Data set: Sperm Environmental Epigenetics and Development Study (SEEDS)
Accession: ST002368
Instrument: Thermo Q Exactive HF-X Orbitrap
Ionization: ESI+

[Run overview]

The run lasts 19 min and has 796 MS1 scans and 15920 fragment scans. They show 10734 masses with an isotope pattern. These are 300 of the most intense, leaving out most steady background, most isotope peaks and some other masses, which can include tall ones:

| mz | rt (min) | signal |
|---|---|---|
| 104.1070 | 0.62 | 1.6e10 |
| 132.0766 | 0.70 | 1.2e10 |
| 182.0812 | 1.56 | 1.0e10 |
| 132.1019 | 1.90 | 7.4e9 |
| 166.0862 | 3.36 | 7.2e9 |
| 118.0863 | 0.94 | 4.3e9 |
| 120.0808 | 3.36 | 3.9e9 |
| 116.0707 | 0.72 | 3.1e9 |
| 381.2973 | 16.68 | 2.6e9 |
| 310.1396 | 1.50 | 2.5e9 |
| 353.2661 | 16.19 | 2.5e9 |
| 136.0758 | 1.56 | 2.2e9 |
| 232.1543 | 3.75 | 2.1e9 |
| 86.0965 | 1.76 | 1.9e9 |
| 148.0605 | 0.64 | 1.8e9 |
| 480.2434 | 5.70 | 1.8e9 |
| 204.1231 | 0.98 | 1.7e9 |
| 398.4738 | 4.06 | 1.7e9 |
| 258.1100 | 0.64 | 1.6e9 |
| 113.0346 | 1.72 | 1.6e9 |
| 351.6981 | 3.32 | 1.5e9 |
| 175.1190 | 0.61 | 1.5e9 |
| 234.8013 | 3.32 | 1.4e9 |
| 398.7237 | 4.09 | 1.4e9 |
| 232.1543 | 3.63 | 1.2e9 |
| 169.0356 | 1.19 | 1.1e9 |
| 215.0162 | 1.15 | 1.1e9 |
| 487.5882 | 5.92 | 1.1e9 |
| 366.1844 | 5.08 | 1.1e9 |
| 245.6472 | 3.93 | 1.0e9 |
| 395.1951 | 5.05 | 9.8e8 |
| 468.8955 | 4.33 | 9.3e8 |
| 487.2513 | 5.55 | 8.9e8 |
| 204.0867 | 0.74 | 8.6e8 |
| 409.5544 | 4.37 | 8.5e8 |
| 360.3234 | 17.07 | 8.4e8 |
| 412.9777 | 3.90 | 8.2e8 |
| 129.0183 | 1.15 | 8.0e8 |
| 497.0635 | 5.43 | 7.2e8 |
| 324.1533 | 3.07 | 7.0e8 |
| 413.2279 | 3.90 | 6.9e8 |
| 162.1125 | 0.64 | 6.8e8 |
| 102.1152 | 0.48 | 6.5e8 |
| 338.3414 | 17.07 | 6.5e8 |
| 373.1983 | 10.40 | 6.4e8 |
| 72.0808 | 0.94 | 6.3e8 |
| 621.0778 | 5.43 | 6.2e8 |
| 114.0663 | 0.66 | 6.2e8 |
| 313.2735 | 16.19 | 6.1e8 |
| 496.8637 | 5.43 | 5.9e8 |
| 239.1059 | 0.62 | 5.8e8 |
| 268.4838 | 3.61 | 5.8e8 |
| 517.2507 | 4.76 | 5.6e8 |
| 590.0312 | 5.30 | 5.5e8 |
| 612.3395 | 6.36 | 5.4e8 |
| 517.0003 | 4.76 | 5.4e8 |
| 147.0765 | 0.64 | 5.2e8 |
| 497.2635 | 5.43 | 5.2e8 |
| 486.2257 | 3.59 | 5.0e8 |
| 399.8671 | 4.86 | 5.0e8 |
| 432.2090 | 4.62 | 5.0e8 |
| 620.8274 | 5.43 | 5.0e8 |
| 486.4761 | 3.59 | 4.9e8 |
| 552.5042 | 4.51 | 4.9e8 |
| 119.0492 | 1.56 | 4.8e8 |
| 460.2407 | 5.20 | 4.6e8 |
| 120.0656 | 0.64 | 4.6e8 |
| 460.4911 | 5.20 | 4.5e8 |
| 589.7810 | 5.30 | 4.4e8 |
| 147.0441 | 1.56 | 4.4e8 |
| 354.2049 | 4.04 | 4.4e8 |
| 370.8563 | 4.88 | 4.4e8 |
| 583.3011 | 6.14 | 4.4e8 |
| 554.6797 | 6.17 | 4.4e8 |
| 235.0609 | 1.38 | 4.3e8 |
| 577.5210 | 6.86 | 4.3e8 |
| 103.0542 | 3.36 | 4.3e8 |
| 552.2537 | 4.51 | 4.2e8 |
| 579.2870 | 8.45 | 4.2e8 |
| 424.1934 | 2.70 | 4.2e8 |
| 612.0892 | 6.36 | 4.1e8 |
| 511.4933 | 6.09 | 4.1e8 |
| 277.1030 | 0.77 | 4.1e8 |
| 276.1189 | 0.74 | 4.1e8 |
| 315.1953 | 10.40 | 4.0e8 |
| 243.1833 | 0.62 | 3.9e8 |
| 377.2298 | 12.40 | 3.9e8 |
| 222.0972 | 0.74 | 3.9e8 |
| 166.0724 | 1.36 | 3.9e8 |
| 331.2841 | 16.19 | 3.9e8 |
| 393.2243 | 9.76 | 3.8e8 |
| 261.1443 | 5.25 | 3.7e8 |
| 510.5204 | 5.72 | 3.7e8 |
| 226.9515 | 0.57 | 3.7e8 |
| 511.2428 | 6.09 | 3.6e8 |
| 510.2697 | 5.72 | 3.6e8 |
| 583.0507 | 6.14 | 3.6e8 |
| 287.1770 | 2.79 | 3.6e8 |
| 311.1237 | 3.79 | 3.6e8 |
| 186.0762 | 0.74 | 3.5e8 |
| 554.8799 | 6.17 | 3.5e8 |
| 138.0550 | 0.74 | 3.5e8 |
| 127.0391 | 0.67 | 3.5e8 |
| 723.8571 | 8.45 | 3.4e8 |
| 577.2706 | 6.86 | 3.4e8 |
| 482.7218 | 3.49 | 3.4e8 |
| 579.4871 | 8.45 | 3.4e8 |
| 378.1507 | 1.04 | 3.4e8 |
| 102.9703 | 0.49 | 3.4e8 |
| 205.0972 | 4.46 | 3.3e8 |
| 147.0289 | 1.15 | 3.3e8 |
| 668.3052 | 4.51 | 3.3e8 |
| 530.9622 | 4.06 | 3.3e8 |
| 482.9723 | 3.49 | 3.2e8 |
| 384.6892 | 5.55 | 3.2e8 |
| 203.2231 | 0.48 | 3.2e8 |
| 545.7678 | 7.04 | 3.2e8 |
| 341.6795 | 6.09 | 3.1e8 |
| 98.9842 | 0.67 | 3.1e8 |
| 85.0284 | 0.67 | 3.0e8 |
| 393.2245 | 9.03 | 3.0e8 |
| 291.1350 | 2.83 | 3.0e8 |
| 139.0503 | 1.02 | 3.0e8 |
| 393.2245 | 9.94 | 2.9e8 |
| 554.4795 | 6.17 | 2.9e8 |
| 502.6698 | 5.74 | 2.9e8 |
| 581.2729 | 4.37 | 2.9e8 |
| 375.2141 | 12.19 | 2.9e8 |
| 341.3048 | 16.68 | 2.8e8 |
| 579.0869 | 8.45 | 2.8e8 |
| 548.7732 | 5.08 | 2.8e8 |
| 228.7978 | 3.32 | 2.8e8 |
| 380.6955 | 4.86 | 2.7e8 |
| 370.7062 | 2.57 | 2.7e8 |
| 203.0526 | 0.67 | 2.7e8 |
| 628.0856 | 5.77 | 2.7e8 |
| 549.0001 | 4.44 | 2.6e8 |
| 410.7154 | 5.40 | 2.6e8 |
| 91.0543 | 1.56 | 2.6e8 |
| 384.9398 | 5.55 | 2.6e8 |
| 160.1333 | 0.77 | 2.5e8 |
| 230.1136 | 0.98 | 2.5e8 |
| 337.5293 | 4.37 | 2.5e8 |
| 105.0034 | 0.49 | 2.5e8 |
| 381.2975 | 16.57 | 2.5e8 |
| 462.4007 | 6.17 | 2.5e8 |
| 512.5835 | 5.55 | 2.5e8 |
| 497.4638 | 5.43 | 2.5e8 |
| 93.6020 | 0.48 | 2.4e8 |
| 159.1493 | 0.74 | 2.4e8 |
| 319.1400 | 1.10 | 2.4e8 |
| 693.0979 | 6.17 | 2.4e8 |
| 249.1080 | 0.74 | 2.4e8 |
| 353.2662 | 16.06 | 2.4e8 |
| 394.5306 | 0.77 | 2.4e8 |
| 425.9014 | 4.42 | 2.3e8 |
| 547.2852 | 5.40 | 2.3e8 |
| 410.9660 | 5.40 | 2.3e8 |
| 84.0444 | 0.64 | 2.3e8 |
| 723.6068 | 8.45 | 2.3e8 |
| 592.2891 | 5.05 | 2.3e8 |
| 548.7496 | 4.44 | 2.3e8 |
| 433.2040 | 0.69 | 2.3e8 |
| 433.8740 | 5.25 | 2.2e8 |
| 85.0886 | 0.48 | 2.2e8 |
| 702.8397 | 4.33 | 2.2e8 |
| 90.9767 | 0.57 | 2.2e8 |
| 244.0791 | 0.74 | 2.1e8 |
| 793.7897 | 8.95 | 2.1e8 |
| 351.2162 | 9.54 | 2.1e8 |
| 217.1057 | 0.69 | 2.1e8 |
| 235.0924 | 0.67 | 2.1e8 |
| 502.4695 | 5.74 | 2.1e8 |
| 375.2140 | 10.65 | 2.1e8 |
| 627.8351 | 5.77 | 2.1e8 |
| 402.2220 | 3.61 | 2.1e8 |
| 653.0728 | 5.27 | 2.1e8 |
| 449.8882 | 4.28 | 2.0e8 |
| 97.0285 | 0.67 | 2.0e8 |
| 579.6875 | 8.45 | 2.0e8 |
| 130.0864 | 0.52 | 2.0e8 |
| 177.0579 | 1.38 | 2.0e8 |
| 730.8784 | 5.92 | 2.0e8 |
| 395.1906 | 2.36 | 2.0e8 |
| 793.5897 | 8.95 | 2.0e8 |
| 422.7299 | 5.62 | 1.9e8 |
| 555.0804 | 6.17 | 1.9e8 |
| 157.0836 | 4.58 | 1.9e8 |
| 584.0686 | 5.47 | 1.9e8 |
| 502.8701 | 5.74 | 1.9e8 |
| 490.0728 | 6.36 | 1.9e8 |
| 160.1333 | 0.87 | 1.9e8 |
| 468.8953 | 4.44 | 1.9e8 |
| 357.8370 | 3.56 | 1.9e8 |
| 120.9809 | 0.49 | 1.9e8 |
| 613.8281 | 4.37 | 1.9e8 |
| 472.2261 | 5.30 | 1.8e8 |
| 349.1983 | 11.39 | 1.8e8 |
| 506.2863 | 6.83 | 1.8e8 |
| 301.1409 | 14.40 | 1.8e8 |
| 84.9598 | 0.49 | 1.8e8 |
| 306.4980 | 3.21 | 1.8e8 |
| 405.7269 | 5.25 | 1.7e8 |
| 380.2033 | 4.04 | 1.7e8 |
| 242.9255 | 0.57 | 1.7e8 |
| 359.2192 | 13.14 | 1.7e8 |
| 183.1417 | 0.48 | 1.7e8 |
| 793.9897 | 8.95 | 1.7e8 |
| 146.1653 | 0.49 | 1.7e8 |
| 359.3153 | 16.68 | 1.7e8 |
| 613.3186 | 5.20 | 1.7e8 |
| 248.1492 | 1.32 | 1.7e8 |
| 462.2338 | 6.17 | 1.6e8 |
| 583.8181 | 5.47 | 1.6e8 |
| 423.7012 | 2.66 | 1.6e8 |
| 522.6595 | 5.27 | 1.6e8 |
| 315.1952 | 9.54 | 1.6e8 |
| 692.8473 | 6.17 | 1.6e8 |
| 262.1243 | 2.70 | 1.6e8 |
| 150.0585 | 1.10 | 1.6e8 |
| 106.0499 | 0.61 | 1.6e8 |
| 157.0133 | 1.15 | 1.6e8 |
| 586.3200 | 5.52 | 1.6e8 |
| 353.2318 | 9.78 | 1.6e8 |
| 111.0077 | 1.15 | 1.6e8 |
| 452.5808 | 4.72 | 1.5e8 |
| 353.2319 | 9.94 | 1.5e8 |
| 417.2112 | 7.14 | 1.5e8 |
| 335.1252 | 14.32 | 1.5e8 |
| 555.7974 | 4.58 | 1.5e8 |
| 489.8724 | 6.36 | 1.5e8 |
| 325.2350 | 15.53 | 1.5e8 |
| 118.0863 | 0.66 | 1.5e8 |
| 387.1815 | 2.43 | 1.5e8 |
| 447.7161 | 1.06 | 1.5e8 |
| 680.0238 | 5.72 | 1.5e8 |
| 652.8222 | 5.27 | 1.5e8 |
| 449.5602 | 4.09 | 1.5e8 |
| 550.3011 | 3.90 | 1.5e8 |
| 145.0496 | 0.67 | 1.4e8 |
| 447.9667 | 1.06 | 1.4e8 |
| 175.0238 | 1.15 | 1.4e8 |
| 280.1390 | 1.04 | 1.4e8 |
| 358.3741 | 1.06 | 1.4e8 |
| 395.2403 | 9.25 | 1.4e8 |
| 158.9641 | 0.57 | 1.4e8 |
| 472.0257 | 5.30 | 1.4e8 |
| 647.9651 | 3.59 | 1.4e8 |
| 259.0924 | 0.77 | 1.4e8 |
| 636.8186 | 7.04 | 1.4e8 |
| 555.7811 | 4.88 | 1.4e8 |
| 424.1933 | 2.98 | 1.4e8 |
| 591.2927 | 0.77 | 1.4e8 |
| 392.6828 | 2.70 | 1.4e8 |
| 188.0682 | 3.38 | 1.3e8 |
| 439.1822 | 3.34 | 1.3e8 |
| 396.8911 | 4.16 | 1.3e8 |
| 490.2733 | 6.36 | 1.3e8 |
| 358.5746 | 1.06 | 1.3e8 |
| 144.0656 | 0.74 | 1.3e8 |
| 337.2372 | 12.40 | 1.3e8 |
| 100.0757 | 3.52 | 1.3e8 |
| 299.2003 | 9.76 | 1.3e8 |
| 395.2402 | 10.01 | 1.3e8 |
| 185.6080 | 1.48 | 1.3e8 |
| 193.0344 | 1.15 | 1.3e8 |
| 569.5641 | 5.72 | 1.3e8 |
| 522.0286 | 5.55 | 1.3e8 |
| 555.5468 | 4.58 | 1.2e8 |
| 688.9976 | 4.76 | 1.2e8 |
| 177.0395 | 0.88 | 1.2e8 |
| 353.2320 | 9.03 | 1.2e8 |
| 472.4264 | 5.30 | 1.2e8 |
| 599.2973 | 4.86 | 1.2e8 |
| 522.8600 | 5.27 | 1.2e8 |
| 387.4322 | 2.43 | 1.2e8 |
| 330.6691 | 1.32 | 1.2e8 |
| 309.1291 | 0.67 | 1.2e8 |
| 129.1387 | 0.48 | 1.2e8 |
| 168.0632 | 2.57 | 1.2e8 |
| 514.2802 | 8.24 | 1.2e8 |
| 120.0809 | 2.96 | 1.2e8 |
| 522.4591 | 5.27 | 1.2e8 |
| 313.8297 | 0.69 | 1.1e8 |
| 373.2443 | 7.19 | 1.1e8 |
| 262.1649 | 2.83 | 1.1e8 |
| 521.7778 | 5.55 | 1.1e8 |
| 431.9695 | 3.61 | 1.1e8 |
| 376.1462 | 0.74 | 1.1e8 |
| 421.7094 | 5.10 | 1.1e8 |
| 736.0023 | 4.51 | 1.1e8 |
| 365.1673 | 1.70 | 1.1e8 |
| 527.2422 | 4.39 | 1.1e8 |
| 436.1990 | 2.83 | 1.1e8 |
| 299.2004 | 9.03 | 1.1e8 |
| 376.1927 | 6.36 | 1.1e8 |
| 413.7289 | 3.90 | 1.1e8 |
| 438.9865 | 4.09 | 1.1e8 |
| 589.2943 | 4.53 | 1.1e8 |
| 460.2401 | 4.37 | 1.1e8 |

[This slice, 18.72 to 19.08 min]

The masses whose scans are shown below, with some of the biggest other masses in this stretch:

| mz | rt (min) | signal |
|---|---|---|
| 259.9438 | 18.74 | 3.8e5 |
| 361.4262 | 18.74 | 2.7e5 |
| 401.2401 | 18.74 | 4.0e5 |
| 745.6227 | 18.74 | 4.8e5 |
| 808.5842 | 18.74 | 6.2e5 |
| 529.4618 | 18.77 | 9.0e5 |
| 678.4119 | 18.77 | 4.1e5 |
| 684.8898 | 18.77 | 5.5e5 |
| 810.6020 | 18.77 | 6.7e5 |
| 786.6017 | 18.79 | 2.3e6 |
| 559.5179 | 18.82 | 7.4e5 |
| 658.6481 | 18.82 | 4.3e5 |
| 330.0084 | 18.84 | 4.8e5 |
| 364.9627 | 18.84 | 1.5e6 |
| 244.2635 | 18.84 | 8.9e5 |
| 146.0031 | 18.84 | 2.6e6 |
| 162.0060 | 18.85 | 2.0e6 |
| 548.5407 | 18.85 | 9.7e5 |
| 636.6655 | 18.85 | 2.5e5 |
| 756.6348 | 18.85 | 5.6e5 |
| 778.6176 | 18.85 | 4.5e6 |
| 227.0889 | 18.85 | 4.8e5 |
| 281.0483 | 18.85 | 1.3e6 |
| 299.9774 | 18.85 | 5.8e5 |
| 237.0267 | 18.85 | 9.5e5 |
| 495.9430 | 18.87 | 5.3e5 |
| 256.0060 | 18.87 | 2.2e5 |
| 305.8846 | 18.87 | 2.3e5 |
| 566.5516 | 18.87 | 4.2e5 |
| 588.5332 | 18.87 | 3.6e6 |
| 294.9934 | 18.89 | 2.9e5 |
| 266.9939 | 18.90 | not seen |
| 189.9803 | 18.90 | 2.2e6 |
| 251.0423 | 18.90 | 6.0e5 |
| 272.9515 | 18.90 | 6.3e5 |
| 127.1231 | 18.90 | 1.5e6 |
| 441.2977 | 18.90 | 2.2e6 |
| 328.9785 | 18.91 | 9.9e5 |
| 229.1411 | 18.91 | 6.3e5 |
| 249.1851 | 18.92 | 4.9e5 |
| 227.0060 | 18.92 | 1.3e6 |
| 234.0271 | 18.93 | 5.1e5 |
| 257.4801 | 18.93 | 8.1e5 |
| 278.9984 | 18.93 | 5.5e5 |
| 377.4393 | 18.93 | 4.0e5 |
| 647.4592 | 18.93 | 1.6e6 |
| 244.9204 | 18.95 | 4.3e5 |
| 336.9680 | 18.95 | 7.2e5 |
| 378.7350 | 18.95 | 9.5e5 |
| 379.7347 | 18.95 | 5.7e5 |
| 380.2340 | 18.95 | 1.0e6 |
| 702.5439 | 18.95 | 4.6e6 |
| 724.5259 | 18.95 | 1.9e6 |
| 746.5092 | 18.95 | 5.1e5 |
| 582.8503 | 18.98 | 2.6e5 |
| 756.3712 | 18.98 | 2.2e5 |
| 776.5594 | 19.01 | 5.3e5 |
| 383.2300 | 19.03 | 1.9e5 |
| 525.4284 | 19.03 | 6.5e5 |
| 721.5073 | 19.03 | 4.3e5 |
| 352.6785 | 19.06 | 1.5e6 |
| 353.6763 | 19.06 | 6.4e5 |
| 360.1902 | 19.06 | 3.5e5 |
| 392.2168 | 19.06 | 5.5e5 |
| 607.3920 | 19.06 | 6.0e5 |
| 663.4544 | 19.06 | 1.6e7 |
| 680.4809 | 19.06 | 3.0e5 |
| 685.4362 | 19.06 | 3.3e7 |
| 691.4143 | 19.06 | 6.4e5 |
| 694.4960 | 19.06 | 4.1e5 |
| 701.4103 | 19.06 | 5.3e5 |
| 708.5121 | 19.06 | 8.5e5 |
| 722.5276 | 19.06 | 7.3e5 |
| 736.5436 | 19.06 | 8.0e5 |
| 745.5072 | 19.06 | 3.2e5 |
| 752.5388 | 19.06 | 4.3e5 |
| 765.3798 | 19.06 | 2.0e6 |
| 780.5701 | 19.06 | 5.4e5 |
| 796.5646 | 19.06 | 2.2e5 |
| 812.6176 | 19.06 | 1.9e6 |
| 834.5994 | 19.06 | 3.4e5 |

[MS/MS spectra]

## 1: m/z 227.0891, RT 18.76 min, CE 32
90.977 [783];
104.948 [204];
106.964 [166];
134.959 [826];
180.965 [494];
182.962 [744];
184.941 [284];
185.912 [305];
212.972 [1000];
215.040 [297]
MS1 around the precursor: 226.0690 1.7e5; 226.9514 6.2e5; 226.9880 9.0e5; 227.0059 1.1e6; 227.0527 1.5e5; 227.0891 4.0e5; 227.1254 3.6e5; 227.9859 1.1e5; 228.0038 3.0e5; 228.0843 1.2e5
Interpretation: Reads as inorganic or metal-containing ion. (p = 0.80) The spectrum may be mixed.

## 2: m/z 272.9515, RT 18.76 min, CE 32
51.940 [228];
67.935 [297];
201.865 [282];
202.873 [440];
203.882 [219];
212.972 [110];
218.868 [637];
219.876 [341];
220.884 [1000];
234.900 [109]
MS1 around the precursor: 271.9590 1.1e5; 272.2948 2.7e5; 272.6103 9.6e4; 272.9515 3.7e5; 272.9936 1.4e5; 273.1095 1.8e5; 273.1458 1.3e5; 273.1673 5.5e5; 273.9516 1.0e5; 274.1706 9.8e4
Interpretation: Reads as inorganic or metal-containing ion. (p = 0.80) The spectrum may be mixed.

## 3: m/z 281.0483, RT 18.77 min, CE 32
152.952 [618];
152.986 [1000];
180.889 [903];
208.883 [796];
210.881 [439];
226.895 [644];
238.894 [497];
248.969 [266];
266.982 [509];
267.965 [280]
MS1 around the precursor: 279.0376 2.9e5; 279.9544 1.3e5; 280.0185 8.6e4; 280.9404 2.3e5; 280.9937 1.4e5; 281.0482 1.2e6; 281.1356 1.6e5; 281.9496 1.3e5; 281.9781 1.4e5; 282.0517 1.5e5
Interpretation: Reads as inorganic or metal-containing ion. (p = 0.80)

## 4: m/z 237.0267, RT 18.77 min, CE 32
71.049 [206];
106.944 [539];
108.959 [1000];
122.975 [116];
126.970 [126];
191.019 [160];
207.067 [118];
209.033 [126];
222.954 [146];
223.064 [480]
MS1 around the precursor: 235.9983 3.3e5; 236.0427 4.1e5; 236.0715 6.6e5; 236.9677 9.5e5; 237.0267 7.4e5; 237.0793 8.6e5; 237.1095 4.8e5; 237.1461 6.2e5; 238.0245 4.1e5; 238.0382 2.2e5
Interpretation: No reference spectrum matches. No confident formula. Fragments with one fitting formula: 71.049 C4H7O+. The spectrum may be mixed.

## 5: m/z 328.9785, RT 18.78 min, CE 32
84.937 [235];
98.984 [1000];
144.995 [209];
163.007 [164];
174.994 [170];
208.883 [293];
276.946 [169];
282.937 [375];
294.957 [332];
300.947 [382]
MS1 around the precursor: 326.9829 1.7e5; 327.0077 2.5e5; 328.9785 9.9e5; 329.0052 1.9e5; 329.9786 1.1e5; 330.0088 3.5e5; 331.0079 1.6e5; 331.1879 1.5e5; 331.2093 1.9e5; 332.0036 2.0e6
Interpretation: Reads as inorganic or metal-containing ion. (p = 0.80)

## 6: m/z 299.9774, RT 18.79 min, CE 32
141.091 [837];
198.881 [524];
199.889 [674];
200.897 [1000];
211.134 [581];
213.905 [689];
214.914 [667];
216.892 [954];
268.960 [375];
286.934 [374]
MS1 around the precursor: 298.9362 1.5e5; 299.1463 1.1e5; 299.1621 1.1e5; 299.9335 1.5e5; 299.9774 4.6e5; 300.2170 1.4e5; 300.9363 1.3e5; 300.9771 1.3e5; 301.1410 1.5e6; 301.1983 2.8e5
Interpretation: Reads as inorganic or metal-containing ion. (p = 0.80)

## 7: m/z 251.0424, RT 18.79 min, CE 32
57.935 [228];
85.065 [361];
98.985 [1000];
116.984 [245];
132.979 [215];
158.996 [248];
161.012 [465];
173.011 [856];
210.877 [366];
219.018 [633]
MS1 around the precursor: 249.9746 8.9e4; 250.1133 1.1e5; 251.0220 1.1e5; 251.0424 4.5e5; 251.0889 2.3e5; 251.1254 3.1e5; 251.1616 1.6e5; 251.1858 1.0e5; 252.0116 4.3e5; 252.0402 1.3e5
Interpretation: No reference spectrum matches. No confident formula. Fragments with one fitting formula: 85.065 C5H9O+. The spectrum may be mixed.

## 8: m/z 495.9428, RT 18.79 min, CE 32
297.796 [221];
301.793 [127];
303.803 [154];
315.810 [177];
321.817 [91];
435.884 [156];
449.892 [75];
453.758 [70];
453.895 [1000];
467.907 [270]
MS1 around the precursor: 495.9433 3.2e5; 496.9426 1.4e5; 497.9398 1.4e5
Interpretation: Reads as inorganic or metal-containing ion. (p = 0.80)

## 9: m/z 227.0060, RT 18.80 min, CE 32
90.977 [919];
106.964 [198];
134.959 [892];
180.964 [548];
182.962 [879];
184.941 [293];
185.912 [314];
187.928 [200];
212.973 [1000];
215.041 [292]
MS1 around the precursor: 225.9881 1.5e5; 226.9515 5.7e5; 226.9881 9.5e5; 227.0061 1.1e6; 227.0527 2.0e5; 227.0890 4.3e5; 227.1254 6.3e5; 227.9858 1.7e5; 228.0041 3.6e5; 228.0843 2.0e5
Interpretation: Reads as inorganic or metal-containing ion. (p = 0.80) The spectrum may be mixed.

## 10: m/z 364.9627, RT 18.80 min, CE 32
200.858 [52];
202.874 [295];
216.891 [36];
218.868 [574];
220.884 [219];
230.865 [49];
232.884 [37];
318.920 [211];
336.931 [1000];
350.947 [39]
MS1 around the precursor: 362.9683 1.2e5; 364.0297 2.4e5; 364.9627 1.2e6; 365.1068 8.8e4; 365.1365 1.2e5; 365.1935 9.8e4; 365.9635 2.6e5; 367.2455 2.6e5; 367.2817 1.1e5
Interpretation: Reads as inorganic or metal-containing ion. (p = 0.80)

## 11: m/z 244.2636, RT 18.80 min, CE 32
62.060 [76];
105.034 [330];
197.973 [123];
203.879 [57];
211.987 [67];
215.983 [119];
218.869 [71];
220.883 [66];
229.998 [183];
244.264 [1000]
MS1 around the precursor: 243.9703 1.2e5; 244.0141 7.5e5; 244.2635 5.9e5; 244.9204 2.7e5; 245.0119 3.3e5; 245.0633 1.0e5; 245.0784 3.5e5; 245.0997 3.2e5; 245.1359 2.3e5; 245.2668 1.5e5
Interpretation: Ion C15H34NO+, likely [M+H]+ of C15H33NO; structure open. The spectrum may be mixed.

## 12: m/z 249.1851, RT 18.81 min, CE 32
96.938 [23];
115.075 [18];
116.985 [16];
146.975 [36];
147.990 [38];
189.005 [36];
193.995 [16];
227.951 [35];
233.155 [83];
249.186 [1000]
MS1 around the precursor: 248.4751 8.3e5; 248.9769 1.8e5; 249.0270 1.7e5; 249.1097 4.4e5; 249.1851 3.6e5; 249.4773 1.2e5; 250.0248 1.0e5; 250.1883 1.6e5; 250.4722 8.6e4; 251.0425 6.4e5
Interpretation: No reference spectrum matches. No confident formula. Fragments with one fitting formula: 115.075 C6H11O2+. The spectrum may be mixed.

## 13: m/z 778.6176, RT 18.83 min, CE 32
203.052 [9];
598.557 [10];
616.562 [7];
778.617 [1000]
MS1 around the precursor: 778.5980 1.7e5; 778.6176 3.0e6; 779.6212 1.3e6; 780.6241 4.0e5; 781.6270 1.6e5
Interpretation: Ion formula C44H85NNaO8+; adduct and structure open. (p = 0.98). Likely class: Sphingolipids. Another ion of the same compound would help confirm this.
Annotated peaks:
  778.617: C44H85NNaO8+ precursor
  203.052: C6H12NaO6+

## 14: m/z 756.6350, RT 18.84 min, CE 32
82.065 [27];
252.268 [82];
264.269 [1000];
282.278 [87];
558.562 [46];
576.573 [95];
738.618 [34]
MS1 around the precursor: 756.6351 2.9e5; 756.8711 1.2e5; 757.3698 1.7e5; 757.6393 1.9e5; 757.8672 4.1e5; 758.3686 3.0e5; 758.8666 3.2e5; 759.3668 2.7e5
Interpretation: The fragments point to hexosylceramide: HexCer 18:1;O2/20:0, C44H85NO8, [M+H]+.
Annotated peaks:
  576.573: C38H74NO2+ (loss of C6H12O6)
  558.562: C38H72NO+ (loss of C6H14O7)
  264.269: C18H34N+
  252.268: C17H34N+

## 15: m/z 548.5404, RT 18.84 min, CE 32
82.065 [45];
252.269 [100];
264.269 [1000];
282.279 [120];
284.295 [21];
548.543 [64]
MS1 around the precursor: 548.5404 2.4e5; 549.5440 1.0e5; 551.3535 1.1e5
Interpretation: Lipid: Cer 18:1;O2/18:0 (C36H71NO3, [M+H-H2O]+).
Annotated peaks:
  548.543: C36H70NO2+ precursor
  282.279: C18H36NO+
  264.269: C18H34N+
  252.269: C17H34N+
  82.065: C5H8N+

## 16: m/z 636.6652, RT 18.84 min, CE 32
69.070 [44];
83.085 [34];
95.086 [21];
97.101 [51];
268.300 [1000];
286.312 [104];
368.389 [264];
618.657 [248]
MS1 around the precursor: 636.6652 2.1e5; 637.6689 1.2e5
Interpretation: [M+H]+ of C42H85NO2; a weak lead is N-[(2S,3R)-3-hydroxyoctadecan-2-yl]tetracosanamide, CCCCCCCCCCCCCCCCCCCCCCCC(=O)NC(C)C(O)CCCCCCCCCCCCCCC or something close to it. (p = 0.58).
Annotated peaks:
  618.657: C42H84NO+ (loss of H2O)
  368.389: C24H50NO+
  268.300: C18H38N+
  97.101: C7H13+
  69.070: C5H9+

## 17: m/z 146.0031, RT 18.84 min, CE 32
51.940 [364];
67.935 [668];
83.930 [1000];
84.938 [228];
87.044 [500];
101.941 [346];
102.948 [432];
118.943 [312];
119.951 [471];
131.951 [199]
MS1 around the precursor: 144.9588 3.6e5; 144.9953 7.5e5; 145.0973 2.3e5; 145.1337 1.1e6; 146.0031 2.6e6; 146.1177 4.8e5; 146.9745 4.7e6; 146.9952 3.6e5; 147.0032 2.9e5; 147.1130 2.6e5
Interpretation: Reads as inorganic or metal-containing ion. (p = 0.80)

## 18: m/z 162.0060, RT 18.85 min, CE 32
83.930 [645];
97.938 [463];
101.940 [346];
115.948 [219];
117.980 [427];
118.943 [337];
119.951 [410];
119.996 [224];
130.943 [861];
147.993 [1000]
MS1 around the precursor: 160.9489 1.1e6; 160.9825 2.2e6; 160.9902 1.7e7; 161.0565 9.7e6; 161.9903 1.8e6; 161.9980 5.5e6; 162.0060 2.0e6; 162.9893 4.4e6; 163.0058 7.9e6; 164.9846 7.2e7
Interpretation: Reads as inorganic or metal-containing ion. (p = 0.80) The spectrum may be mixed.

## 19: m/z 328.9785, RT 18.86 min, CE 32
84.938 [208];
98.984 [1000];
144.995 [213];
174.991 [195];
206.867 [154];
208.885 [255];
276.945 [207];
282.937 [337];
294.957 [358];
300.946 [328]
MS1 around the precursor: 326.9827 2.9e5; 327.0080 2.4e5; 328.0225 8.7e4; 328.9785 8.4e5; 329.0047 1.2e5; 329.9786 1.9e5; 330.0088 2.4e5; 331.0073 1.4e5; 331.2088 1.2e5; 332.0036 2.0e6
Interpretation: Reads as inorganic or metal-containing ion. (p = 0.80)

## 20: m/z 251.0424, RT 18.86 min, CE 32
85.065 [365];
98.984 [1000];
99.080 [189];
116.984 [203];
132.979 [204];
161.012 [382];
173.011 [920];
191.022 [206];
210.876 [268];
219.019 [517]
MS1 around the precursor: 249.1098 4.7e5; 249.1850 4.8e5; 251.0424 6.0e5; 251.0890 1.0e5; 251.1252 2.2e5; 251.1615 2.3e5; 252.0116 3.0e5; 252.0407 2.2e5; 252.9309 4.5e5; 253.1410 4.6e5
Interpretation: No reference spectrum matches. No confident formula. Mass differences fit C2H4O2 to 191.022. Fragments with one fitting formula: 99.080 C6H11O+, 85.065 C5H9O+.

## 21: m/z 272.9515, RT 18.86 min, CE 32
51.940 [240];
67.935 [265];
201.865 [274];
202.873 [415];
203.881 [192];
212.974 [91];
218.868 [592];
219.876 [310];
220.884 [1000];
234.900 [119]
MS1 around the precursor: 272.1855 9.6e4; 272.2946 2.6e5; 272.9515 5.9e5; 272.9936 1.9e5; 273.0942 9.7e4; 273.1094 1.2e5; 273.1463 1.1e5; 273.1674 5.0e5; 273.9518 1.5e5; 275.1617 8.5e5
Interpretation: Reads as inorganic or metal-containing ion. (p = 0.80) The spectrum may be mixed.

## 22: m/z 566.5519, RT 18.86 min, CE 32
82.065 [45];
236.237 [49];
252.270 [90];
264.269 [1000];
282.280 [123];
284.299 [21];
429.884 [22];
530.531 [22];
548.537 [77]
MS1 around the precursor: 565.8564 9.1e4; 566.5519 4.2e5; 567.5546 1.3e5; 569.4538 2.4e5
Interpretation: Comes out with scan 15, and together they fit one molecule, C36H71NO3, as [M+H-H2O]+ there and [M+H]+ here. The fragments point to ceramide: Cer 18:1;O2/18:0, C36H71NO3, [M+H]+.
Annotated peaks:
  282.280: C18H36NO+
  264.269: C18H34N+
  252.270: C17H34N+
  236.237: C16H30N+
  82.065: C5H8N+

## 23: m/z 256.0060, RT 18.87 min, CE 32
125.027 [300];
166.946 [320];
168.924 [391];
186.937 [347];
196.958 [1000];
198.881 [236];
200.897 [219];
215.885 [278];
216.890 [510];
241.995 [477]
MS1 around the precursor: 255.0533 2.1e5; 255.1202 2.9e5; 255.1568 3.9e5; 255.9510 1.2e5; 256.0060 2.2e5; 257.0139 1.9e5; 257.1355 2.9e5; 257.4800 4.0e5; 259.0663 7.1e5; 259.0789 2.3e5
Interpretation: Reads as inorganic or metal-containing ion. (p = 0.80)

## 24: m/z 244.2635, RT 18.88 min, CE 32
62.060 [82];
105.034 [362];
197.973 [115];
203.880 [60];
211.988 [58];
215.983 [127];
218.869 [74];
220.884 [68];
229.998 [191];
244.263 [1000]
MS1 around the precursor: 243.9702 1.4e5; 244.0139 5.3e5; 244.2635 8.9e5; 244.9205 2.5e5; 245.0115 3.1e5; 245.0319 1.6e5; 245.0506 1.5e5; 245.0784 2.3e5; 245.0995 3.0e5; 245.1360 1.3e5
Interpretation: Ion C15H34NO+, likely [M+H]+ of C15H33NO; structure open. The spectrum may be mixed.

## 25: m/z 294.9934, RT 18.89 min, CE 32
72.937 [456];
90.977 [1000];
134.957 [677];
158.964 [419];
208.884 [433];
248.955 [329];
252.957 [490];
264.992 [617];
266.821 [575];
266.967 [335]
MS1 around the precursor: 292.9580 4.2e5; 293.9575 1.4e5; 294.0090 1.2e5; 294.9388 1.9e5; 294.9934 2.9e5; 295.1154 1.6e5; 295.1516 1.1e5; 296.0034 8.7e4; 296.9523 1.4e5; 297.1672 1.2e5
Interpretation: Reads as inorganic or metal-containing ion. (p = 0.80) The spectrum may be mixed.

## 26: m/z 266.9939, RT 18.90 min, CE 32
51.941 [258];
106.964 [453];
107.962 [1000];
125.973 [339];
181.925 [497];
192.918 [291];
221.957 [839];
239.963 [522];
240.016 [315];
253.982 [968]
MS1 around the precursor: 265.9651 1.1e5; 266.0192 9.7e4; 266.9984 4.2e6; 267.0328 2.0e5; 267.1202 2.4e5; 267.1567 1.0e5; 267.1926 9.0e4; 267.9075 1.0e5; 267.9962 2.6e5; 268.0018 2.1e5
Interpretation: Reads as inorganic or metal-containing ion. (p = 0.80)

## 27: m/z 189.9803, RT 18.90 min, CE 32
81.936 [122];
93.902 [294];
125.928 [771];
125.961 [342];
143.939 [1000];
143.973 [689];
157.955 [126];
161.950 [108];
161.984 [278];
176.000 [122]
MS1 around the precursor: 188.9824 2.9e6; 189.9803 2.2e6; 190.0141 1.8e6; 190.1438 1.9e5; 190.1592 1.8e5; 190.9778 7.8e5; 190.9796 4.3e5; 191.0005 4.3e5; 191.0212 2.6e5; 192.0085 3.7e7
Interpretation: Reads as inorganic or metal-containing ion. (p = 0.80) The spectrum may be mixed.

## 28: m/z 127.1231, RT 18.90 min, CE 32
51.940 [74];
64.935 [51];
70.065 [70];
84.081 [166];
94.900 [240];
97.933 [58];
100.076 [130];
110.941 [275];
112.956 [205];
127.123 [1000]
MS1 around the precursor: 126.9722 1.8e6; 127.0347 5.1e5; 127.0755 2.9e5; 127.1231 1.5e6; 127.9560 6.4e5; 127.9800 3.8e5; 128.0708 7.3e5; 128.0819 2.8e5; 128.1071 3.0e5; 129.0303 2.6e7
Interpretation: Best ion formula, uncertain: C7H15N2+. The call may need more than this one scan. The spectrum may be mixed.

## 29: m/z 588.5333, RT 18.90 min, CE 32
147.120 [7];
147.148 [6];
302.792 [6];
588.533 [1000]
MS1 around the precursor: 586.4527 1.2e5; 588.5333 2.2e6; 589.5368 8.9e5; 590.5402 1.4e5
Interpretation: Ion formula C36H71NNaO3+; adduct and structure open. Another ion of the same compound would help confirm this.

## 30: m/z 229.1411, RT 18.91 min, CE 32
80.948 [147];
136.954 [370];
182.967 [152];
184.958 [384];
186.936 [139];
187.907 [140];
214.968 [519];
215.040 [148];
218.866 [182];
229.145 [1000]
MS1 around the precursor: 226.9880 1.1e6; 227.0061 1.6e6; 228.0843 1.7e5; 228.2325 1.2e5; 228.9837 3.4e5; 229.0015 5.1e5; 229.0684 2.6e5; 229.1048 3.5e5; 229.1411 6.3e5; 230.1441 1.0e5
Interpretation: Reads as inorganic or metal-containing ion. (p = 0.80) The spectrum may be mixed.

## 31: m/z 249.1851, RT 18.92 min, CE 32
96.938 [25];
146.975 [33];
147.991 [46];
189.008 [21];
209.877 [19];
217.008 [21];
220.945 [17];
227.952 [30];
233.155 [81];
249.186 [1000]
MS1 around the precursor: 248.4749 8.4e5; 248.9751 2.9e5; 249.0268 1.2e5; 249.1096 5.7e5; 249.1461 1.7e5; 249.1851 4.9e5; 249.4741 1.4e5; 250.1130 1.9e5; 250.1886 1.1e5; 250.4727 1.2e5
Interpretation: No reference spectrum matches. No confident formula. The spectrum may be mixed.

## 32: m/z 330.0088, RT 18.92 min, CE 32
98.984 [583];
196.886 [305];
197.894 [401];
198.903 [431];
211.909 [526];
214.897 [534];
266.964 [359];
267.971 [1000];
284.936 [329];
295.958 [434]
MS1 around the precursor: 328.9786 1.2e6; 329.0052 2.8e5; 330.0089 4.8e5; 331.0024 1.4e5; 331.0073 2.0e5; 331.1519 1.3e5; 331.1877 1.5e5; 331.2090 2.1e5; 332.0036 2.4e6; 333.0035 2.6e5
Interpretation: Reads as inorganic or metal-containing ion. (p = 0.80)

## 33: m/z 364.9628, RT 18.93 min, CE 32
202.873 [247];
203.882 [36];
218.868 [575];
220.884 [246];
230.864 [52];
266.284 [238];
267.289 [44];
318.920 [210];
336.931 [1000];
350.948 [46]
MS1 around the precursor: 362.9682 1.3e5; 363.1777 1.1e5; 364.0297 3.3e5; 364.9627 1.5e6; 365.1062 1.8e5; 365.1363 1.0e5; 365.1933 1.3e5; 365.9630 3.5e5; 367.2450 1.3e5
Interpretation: Reads as inorganic or metal-containing ion. (p = 0.80)

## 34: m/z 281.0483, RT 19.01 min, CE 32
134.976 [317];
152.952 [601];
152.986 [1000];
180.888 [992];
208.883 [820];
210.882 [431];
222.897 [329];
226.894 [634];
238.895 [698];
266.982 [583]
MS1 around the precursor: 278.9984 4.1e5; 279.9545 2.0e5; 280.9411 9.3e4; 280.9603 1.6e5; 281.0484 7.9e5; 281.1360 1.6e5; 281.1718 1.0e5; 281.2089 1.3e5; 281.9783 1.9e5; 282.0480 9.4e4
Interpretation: Reads as inorganic or metal-containing ion. (p = 0.80)

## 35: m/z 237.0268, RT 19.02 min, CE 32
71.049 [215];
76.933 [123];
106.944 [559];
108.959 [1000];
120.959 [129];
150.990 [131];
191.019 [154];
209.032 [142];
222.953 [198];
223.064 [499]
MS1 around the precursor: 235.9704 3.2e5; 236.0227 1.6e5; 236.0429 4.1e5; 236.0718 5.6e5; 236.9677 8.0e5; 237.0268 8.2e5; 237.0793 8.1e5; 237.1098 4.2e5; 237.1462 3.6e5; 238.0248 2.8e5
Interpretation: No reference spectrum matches. No confident formula. Fragments with one fitting formula: 71.049 C4H7O+. The spectrum may be mixed.

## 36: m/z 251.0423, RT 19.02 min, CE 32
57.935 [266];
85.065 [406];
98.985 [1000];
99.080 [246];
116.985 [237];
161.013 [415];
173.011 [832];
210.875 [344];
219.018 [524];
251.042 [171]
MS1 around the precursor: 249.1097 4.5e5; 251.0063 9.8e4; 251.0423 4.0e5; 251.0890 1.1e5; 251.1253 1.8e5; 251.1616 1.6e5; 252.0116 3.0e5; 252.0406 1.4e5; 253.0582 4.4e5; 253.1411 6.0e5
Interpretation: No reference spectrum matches. No confident formula. Fragments with one fitting formula: 99.080 C6H11O+, 85.065 C5H9O+. The spectrum may be mixed.

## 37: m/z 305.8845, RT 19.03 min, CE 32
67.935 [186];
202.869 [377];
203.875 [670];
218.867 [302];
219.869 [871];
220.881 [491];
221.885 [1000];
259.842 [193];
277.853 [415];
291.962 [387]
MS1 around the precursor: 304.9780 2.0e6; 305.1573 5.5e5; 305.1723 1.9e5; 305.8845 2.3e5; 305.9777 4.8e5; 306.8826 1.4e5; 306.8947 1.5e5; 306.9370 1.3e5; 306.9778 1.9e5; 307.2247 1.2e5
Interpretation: Reads as inorganic or metal-containing ion. (p = 0.80) The spectrum may be mixed.

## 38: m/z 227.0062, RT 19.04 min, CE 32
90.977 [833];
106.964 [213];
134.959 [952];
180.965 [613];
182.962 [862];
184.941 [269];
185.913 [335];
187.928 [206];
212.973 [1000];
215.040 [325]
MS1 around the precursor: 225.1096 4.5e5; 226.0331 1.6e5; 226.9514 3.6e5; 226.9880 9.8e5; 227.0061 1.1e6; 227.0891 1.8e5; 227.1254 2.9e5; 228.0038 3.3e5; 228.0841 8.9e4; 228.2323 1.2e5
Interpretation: Reads as inorganic or metal-containing ion. (p = 0.80) The spectrum may be mixed.

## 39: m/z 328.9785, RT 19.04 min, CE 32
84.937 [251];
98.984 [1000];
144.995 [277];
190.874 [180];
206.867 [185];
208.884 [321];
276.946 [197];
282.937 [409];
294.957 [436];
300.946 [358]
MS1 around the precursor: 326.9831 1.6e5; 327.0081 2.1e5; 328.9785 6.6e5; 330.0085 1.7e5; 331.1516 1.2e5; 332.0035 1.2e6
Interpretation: Reads as inorganic or metal-containing ion. (p = 0.80)

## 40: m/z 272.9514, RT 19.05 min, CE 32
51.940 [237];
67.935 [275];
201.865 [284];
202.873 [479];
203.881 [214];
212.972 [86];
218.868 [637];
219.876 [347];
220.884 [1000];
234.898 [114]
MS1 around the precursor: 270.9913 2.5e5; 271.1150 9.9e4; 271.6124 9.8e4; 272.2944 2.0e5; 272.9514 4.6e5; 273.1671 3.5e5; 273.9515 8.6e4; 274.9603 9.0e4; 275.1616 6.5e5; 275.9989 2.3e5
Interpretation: Reads as inorganic or metal-containing ion. (p = 0.80) The spectrum may be mixed.

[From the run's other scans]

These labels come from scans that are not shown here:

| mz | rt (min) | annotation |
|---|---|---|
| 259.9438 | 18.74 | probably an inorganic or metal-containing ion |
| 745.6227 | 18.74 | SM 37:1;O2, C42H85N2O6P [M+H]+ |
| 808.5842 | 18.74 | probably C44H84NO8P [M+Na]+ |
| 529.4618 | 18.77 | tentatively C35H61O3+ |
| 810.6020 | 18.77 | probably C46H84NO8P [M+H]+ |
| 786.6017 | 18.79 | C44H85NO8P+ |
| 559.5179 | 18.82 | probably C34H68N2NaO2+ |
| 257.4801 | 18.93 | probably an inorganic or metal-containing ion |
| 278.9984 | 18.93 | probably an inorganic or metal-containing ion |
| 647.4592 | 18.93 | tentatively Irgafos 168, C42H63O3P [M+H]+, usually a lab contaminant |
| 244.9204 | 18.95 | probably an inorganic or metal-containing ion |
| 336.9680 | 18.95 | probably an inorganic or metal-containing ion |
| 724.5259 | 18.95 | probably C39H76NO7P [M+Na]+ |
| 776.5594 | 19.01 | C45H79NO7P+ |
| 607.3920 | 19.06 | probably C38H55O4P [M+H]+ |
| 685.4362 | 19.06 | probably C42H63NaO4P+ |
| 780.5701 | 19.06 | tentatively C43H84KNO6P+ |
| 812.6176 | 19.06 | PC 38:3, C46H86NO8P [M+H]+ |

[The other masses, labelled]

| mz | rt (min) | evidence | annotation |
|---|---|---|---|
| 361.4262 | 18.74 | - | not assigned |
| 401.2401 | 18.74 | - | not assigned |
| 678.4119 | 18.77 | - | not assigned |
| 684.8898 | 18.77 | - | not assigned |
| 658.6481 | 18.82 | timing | probably [M+Na]+ of the molecule that gives 636.6655 (C42H85NO2) |
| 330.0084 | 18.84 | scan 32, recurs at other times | probably an inorganic or metal-containing ion (perhaps background, or a peak's tail) |
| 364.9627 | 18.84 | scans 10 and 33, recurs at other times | probably an inorganic or metal-containing ion (perhaps background, or a peak's tail) |
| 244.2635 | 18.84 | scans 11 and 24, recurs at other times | probably C15H33NO [M+H]+ (the spectrum may be mixed) (perhaps background, or a peak's tail) |
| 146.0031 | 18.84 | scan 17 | probably an inorganic or metal-containing ion |
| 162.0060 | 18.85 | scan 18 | probably an inorganic or metal-containing ion |
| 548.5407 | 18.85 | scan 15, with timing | probably [M+H-H2O]+ of the molecule that gives 566.5516 (Cer 18:1;O2/18:0) |
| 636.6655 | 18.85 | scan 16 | tentatively N-[(2S,3R)-3-hydroxyoctadecan-2-yl]tetracosanamide or an isomer, C42H85NO2 [M+H]+ |
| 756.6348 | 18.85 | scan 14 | HexCer 18:1;O2/20:0, C44H85NO8 [M+H]+ |
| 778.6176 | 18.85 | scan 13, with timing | probably [M+Na]+ of the molecule that gives 756.6348 (HexCer 18:1;O2/20:0) |
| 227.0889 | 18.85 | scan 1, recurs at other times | probably an inorganic or metal-containing ion (perhaps background, or a peak's tail) |
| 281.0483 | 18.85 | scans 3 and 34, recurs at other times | probably an inorganic or metal-containing ion (perhaps background, or a peak's tail) |
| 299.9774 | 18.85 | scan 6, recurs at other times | probably an inorganic or metal-containing ion (perhaps background, or a peak's tail) |
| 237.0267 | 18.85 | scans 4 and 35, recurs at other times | not assigned (perhaps background, or a peak's tail) |
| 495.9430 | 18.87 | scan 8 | probably an inorganic or metal-containing ion |
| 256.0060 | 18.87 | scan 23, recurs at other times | probably an inorganic or metal-containing ion (perhaps background, or a peak's tail) |
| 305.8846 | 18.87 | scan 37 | probably an inorganic or metal-containing ion |
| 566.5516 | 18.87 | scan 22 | Cer 18:1;O2/18:0, C36H71NO3 [M+H]+ |
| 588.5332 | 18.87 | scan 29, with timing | probably [M+Na]+ of the molecule that gives 566.5516 (Cer 18:1;O2/18:0) |
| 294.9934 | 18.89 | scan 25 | probably an inorganic or metal-containing ion |
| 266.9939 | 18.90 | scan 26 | probably an inorganic or metal-containing ion (not in the survey scan, so doubtful) |
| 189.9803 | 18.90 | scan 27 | probably an inorganic or metal-containing ion |
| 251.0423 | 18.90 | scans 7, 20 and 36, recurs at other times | not assigned (perhaps background, or a peak's tail) |
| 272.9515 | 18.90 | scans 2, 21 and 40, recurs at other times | probably an inorganic or metal-containing ion (perhaps background, or a peak's tail) |
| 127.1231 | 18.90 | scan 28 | tentatively C7H15N2+ (the spectrum may be mixed) |
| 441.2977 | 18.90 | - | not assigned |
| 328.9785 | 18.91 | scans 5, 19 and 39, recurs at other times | probably an inorganic or metal-containing ion (perhaps background, or a peak's tail) |
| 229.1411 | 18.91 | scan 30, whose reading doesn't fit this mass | not assigned |
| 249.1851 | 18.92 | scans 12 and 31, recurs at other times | not assigned (perhaps background, or a peak's tail) |
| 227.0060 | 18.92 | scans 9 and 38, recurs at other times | probably an inorganic or metal-containing ion (perhaps background, or a peak's tail) |
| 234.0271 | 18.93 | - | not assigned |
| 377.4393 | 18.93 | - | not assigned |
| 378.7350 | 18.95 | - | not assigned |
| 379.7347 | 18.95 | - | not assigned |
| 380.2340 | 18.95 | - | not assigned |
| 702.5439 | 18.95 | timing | probably [M+H]+ of the molecule that gives 724.5259 (C39H76NO7P) |
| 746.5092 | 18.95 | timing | probably [M+2Na-H]+ of the molecule that gives 724.5259 (C39H76NO7P) |
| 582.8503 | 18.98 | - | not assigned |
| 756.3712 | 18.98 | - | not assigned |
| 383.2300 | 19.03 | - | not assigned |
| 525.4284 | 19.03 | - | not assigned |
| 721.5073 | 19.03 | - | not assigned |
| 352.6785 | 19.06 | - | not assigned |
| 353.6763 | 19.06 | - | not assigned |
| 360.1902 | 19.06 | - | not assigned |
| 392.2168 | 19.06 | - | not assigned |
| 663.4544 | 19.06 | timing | probably [M+H]+ of the molecule that gives 685.4362 (C42H63O4P) |
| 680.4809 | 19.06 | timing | probably [M+NH4]+ of the molecule that gives 685.4362 (C42H63O4P) |
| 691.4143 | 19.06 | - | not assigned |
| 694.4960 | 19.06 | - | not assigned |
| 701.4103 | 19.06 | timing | probably [M+K]+ of the molecule that gives 685.4362 (C42H63O4P) |
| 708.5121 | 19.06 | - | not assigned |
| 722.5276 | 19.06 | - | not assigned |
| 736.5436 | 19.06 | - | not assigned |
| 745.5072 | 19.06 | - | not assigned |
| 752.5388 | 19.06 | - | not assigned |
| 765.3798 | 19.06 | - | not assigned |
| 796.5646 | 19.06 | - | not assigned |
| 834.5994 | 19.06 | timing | probably [M+Na]+ of the molecule that gives 812.6176 (PC 38:3) |

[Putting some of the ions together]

- At 18.85 min, 2 masses probably come from one molecule, HexCer 18:1;O2/20:0 (C44H85NO8): 756.6348 [M+H]+ and 778.6176 [M+Na]+.
- At 18.85 min, 2 masses probably come from one molecule, tentatively N-[(2S,3R)-3-hydroxyoctadecan-2-yl]tetracosanamide or an isomer (C42H85NO2): 636.6655 [M+H]+ and 658.6481 [M+Na]+.
- At 18.87 min, 3 masses probably come from one molecule, Cer 18:1;O2/18:0 (C36H71NO3): 566.5516 [M+H]+, 588.5332 [M+Na]+ and 548.5407 [M+H-H2O]+.
- At 18.95 min, 3 masses probably come from one molecule, C39H76NO7P: 724.5259 [M+Na]+, 702.5439 [M+H]+ and 746.5092 [M+2Na-H]+.
- At 19.06 min, 2 masses probably come from one molecule, PC 38:3 (C46H86NO8P): 812.6176 [M+H]+ and 834.5994 [M+Na]+.
- At 19.06 min, 4 masses probably come from one molecule, C42H63O4P: 685.4362 [M+Na]+, 663.4544 [M+H]+, 680.4809 [M+NH4]+ and 701.4103 [M+K]+.